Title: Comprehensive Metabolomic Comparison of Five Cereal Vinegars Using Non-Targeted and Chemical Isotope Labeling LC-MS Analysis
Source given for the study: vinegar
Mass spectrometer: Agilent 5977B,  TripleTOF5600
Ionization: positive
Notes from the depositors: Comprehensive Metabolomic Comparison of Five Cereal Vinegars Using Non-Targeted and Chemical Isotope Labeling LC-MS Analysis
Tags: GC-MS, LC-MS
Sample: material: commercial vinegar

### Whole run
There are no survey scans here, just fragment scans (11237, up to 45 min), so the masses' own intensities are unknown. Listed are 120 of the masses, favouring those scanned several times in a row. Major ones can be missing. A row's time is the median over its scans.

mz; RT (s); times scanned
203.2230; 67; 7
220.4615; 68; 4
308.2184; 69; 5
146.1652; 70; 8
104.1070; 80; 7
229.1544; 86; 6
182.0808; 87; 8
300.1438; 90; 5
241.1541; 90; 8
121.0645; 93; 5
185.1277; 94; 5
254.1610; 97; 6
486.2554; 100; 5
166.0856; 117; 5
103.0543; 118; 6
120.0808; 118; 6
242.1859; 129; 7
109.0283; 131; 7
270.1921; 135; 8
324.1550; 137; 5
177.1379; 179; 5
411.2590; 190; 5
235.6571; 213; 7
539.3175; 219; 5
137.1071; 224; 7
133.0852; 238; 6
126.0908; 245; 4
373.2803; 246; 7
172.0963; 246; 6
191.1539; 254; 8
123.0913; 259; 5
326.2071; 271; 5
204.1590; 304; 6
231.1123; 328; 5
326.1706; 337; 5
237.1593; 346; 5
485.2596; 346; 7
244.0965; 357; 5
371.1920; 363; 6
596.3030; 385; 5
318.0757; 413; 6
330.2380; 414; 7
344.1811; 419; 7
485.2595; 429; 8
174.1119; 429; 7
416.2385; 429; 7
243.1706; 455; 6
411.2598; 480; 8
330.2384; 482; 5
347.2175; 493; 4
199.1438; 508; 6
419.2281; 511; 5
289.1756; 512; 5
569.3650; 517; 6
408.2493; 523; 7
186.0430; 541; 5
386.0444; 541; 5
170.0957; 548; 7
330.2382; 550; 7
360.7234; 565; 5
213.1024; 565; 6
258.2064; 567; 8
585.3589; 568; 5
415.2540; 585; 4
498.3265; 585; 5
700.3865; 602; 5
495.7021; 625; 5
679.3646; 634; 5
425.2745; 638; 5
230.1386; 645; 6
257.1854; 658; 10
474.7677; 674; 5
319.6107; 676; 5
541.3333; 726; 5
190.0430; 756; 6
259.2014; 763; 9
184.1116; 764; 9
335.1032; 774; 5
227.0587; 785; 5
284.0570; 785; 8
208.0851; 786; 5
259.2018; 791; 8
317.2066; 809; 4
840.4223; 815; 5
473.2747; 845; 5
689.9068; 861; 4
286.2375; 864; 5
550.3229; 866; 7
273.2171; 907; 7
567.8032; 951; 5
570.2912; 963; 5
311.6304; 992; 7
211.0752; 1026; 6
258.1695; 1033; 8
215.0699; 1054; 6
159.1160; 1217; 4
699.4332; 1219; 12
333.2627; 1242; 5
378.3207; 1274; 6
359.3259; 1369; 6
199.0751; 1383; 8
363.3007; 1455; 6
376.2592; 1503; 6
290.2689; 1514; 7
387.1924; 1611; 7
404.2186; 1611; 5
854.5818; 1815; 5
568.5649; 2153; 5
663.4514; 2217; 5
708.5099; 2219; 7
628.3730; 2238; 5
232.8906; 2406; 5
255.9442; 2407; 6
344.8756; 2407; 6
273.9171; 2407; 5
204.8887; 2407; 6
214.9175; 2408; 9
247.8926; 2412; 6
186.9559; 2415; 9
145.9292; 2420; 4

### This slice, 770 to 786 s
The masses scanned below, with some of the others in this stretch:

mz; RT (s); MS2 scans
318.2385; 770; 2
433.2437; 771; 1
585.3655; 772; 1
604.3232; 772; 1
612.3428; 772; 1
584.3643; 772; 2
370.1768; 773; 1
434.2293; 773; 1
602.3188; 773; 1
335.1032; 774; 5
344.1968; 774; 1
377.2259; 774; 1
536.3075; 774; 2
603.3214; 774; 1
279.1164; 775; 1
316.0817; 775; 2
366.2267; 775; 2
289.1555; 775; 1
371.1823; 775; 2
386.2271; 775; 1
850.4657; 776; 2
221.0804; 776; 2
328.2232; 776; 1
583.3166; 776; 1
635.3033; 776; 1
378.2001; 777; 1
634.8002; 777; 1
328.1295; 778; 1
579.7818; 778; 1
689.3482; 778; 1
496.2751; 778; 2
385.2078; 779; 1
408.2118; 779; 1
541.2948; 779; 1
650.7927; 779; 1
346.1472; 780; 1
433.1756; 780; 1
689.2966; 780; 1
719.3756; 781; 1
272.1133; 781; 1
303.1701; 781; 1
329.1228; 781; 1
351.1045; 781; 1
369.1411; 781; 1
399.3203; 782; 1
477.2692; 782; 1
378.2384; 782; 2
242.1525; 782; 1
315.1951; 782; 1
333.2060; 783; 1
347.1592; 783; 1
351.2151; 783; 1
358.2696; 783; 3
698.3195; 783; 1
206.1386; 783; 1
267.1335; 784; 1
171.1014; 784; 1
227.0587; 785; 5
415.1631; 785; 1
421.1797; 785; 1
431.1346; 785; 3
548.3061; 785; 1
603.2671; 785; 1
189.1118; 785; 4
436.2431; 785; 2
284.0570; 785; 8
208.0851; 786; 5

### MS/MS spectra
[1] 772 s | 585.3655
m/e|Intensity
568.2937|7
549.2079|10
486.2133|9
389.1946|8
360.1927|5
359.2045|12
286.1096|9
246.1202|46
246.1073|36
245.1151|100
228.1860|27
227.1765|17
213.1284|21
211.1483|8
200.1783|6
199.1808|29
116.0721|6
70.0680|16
C28H50N5O8+; most likely C28H49N5O8 as [M+H]+. No structure assigned. What was isolated is the M+1 isotope of that ion. (p = 0.80)

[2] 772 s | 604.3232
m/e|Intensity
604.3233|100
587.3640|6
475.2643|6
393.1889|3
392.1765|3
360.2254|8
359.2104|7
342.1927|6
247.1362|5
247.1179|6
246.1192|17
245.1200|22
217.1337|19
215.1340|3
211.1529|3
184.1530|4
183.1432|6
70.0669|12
C30H44N5O8+; most likely C30H43N5O8 as [M+H]+. No structure assigned. What was isolated is the M+2 isotope of that ion. (p = 0.80)

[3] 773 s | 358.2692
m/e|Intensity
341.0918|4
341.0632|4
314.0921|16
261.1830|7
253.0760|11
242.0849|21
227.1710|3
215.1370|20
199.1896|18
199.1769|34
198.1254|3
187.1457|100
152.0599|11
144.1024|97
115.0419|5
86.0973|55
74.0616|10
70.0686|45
Tentative composition C18H36N3O4+. A better scan would help confirm this. (p = 0.76).
Peak formulas, by exact mass: 86.0973 C5H12N+ | 144.1024 C7H14NO2+ | 187.1457 C9H19N2O2+ | 261.1830 C12H25N2O4+
Possible structures for C18H35N3O4 [M+H]+ (probability): Ile-Ile-Ile, CCC(C)C(N)C(=O)NC(C(=O)NC(C(=O)O)C(C)CC)C(C)CC (0.09) | Leu-leu-leu, CC(C)CC(N)C(=O)NC(CC(C)C)C(=O)NC(CC(C)C)C(=O)O (0.08) | Ile-Leu-Leu, CCC(C)C(N)C(=O)NC(CC(C)C)C(=O)NC(CC(C)C)C(=O)O (0.06) | Ile-Ile-Leu, CCC(C)C(N)C(=O)NC(C(=O)NC(CC(C)C)C(=O)O)C(C)CC (0.03) | Leu-Ile-Ile, CCC(C)C(NC(=O)C(NC(=O)C(N)CC(C)C)C(C)CC)C(=O)O (0.03) | something else (0.71)

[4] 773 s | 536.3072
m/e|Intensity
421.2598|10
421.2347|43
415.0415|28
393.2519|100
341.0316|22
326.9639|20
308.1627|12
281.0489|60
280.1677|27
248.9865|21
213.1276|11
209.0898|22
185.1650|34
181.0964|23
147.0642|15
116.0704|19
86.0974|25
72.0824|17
C26H42N5O7+; most likely C26H41N5O7 as [M+H]+. No structure assigned. A better scan would help confirm this. (p = 0.73).
Peak formulas, by exact mass: 86.0974 C5H12N+ | 116.0704 C5H10NO2+ | 185.1650 C10H21N2O+ | 213.1276 C15H17O+ | 421.2347 C22H33N2O6+

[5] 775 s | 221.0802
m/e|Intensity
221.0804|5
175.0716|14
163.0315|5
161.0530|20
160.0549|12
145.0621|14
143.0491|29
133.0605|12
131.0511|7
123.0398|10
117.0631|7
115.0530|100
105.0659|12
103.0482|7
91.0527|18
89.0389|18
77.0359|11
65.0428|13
Neutral losses: C5H8O4 to 89.0389. Low-mass fragments fit 105.0659 C3H9N2O2+, 89.0389 C7H5+.

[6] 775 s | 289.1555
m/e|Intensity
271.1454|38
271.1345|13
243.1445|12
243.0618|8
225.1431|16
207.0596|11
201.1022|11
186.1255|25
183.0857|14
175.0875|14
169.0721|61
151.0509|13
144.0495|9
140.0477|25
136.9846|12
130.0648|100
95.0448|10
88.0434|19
Neutral losses: H2O to 271.1454. Low-mass fragments fit 130.0648 C9H8N+.

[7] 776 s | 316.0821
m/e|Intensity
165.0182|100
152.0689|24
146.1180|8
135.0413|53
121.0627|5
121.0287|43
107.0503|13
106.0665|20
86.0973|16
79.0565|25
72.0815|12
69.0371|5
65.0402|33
Ion formula C16H14NO6+; adduct and structure open.

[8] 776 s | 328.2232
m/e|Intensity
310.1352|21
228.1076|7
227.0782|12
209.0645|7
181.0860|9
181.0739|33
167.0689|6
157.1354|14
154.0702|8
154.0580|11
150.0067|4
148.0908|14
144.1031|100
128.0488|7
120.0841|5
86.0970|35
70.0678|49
C16H30N3O4+; most likely C16H29N3O4 as [M+H]+. No structure assigned. (p = 0.93). Class: Carboxylic acids and derivatives.
Peak formulas, by exact mass: 86.0970 C5H12N+ | 128.0488 C9H6N+ | 144.1031 C7H14NO2+ | 181.0739 C9H11NO3+• | 181.0860 C10H13O3+

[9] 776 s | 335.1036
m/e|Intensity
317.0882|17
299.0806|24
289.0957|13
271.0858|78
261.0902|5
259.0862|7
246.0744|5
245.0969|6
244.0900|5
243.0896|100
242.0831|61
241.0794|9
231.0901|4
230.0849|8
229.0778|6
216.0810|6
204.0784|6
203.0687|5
C19H15N2O4+; most likely C19H14N2O4 as [M+H]+. No structure assigned. (p = 0.95).
Peak formulas, by exact mass: 216.0810 C16H10N+ | 229.0778 C16H9N2+ | 242.0831 C14H12NO3+ | 259.0862 C17H11N2O+ | 261.0902 C18H13O2+ | 271.0858 C18H11N2O+ | 289.0957 C18H13N2O2+ | 299.0806 C19H11N2O2+

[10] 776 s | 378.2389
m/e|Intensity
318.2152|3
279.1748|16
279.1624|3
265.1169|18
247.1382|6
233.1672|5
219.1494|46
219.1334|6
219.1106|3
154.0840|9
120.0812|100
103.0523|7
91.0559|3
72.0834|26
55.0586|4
C20H32N3O4+; most likely C20H31N3O4 as [M+H]+. No structure assigned. (p = 0.97).
Peak formulas, by exact mass: 120.0812 C8H10N+ | 219.1334 C9H19N2O4+ | 219.1494 C13H19N2O+ | 265.1169 C13H17N2O4+ | 279.1748 C18H21N3+•

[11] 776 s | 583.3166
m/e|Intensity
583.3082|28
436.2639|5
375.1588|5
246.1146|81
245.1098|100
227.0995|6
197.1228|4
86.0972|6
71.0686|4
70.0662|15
Low-mass fragments fit 86.0972 C5H12N+, 70.0662 C4H8N+.

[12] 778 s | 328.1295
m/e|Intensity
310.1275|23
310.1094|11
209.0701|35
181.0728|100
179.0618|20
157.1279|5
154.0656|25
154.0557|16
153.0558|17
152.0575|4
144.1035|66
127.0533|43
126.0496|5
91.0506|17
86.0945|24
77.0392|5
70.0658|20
Low-mass fragments fit 153.0558 C8H9O3+, 77.0392 C6H5+, 70.0658 C4H8N+.

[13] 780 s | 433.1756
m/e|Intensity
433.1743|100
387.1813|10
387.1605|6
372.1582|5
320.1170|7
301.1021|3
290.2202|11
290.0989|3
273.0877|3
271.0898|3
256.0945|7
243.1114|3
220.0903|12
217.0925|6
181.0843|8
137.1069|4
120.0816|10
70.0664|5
Low-mass fragments fit 137.1069 C8H13N2+, 120.0816 C8H10N+.

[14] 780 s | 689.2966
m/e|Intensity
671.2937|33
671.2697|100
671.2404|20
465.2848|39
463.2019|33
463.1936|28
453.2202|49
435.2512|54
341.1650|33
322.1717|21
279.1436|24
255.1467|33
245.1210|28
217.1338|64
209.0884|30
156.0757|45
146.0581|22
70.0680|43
No confident match or formula.

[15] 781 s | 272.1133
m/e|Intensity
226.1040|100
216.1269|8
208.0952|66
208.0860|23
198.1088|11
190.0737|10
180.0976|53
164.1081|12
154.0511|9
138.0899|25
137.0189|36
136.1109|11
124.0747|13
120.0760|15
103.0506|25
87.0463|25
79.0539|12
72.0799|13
Tentative composition C12H18NO6+. A better scan would help confirm this.

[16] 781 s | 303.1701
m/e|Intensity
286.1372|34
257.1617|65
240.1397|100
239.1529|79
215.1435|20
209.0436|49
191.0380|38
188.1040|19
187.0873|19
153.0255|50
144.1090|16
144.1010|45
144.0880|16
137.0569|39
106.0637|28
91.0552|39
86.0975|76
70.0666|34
C17H23N2O3+; most likely C17H22N2O3 as [M+H]+. No structure assigned.

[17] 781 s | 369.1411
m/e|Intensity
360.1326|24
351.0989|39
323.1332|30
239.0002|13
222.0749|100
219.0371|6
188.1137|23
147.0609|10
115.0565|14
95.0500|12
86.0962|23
Low-mass fragments fit 95.0500 C6H7O+, 86.0962 C5H12N+.

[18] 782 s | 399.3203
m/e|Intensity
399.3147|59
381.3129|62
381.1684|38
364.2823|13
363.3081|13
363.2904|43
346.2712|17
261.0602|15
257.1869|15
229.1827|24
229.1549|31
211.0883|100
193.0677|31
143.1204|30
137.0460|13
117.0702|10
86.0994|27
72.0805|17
Neutral losses: H2O to 381.3129. Low-mass fragments fit 117.0702 C9H9+, 72.0805 C4H10N+.

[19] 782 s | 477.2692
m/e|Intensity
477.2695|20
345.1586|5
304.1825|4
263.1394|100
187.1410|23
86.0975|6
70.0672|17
C24H37N4O6+; most likely C24H36N4O6 as [M+H]+. No structure assigned. (p = 0.84).
Peak formulas, by exact mass: 86.0975 C5H12N+ | 263.1394 C14H19N2O3+ | 477.2695 C24H37N4O6+ (precursor)
Possible structures for C24H36N4O6 [M+H]+ (probability): CCC(C)C(NC(=O)C(N)C(C)O)C(=O)N1CCCC1C(=O)NC(Cc1ccccc1)C(=O)O (in silico) (0.12) | CC(C)CC(NC(=O)C(N)C(C)O)C(=O)N1CCCC1C(=O)NC(Cc1ccccc1)C(=O)O (in silico) (0.07) | something else (0.81)

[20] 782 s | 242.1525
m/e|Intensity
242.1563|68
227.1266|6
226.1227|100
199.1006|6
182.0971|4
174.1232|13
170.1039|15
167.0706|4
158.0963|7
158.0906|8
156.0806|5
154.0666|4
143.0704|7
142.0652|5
Ranked ion formulas (unconfirmed): C16H20NO+, score 0.80. If right, neutral C16H19NO, [M+H]+. Assuming C16H20NO+: fragments: 226.1227 C15H16NO+, 158.0963 C11H12N+, 156.0806 C11H10N+, 142.0652 C10H8N+.

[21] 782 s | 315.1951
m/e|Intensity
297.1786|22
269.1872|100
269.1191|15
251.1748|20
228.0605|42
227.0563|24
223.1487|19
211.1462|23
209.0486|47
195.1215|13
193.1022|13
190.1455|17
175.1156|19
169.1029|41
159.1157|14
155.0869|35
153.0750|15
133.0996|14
C20H27O3+; most likely C20H26O3 as [M+H]+. No structure assigned. Some main peaks are unassigned, so the spectrum may be mixed.

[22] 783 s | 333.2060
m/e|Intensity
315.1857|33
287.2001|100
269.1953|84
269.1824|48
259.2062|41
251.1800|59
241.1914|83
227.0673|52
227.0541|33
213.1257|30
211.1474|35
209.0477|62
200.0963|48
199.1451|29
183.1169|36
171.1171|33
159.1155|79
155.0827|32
C20H29O4+; most likely C20H28O4 as [M+H]+. No structure assigned. Some main peaks are unassigned, so the spectrum may be mixed.

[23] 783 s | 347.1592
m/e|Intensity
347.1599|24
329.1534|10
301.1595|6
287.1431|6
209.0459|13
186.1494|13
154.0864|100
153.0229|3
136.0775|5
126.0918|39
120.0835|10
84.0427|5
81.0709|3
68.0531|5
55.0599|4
Ion formula C18H23N2O5+; adduct and structure open. (p = 0.96).
Peak formulas, by exact mass: 126.0918 C7H12NO+ | 154.0864 C8H12NO2+ | 209.0459 C10H9O5+ | 347.1599 C18H23N2O5+ (precursor)

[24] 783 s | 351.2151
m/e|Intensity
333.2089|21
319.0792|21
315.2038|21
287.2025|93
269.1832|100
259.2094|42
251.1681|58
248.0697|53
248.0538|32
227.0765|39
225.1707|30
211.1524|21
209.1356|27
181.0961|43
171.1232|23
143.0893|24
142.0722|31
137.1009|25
Ion formula C20H31O5+; adduct and structure open. Some main peaks are unassigned, so the spectrum may be mixed.

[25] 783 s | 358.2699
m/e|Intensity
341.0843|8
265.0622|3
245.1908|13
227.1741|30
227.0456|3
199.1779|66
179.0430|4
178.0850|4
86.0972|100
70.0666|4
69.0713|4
Tentative composition C18H36N3O4+. A better scan would help confirm this. (p = 0.73).
Peak formulas, by exact mass: 86.0972 C5H12N+ | 245.1908 C17H25O+
Possible structures for C18H35N3O4 [M+H]+ (probability): Ile-Ile-Ile, CCC(C)C(N)C(=O)NC(C(=O)NC(C(=O)O)C(C)CC)C(C)CC (0.08) | Leu-leu-leu, CC(C)CC(N)C(=O)NC(CC(C)C)C(=O)NC(CC(C)C)C(=O)O (0.07) | Ile-Leu-Leu, CCC(C)C(N)C(=O)NC(CC(C)C)C(=O)NC(CC(C)C)C(=O)O (0.05) | Ile-Ile-Leu, CCC(C)C(N)C(=O)NC(C(=O)NC(CC(C)C)C(=O)O)C(C)CC (0.03) | Leu-Ile-Ile, CCC(C)C(NC(=O)C(NC(=O)C(N)CC(C)C)C(C)CC)C(=O)O (0.03) | something else (0.74)

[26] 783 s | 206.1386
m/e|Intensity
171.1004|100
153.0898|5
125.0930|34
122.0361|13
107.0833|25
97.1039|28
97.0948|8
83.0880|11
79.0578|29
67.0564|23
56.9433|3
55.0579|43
Tentative composition C9H20NO4+. Another ion of the same compound would help confirm this. Some main peaks are unassigned, so the spectrum may be mixed.

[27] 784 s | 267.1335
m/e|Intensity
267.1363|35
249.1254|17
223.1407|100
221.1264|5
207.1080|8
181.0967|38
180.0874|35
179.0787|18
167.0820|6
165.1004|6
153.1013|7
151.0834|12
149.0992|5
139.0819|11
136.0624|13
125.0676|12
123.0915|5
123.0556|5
Tentative composition C13H19N2O4+. Possibly formed in the source.

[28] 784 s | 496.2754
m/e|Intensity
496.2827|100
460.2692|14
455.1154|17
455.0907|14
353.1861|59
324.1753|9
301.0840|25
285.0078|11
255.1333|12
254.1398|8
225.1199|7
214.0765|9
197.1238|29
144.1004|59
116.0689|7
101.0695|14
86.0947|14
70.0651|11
Low-mass fragments fit 70.0651 C4H8N+.

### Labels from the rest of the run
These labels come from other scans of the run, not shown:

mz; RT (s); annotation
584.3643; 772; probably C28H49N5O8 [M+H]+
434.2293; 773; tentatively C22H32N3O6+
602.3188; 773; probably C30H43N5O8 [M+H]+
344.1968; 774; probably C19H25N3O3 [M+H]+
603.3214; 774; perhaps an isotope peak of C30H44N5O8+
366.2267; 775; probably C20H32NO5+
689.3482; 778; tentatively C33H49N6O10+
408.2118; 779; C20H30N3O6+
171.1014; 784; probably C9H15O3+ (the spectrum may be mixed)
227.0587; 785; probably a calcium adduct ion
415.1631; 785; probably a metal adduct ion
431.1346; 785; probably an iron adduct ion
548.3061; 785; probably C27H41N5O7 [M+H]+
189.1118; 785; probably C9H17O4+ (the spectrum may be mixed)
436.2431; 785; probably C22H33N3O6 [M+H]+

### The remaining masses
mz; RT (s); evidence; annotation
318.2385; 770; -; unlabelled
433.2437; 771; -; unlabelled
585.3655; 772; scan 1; perhaps an isotope peak of C28H50N5O8+
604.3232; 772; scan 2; perhaps an isotope peak of C30H44N5O8+
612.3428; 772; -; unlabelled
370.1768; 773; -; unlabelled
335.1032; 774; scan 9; probably C19H14N2O4 [M+H]+
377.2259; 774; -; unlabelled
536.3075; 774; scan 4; probably C26H41N5O7 [M+H]+
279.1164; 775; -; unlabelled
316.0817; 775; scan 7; probably C16H14NO6+
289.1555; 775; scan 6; unlabelled
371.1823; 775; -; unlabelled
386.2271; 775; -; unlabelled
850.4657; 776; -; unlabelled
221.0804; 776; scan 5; unlabelled
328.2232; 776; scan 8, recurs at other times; probably C16H29N3O4 [M+H]+ (perhaps background, or a peak's tail)
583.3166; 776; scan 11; unlabelled
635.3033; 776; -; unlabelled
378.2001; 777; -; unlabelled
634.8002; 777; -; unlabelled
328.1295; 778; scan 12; unlabelled
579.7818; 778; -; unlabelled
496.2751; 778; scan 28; unlabelled
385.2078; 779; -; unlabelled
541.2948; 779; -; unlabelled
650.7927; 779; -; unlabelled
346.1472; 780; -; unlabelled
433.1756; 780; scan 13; unlabelled
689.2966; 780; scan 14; unlabelled
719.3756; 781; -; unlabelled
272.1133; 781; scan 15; tentatively C12H18NO6+
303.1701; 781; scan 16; probably C17H22N2O3 [M+H]+
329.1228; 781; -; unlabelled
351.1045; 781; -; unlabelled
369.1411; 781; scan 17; unlabelled
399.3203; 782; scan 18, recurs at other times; unlabelled (perhaps background, or a peak's tail)
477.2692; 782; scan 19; probably C24H36N4O6 [M+H]+
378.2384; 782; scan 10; probably C20H31N3O4 [M+H]+
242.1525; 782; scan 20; unlabelled
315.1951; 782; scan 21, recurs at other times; probably C20H26O3 [M+H]+ (the spectrum may be mixed) (perhaps background, or a peak's tail)
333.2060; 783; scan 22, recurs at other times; probably C20H28O4 [M+H]+ (the spectrum may be mixed) (perhaps background, or a peak's tail)
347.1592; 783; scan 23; C18H23N2O5+
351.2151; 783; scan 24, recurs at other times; probably C20H31O5+ (the spectrum may be mixed) (perhaps background, or a peak's tail)
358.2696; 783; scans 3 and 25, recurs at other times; tentatively C18H36N3O4+ (perhaps background, or a peak's tail)
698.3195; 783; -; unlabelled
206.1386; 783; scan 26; tentatively C9H20NO4+ (the spectrum may be mixed)
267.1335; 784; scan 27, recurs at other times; tentatively C13H19N2O4+ (perhaps background, or a peak's tail)
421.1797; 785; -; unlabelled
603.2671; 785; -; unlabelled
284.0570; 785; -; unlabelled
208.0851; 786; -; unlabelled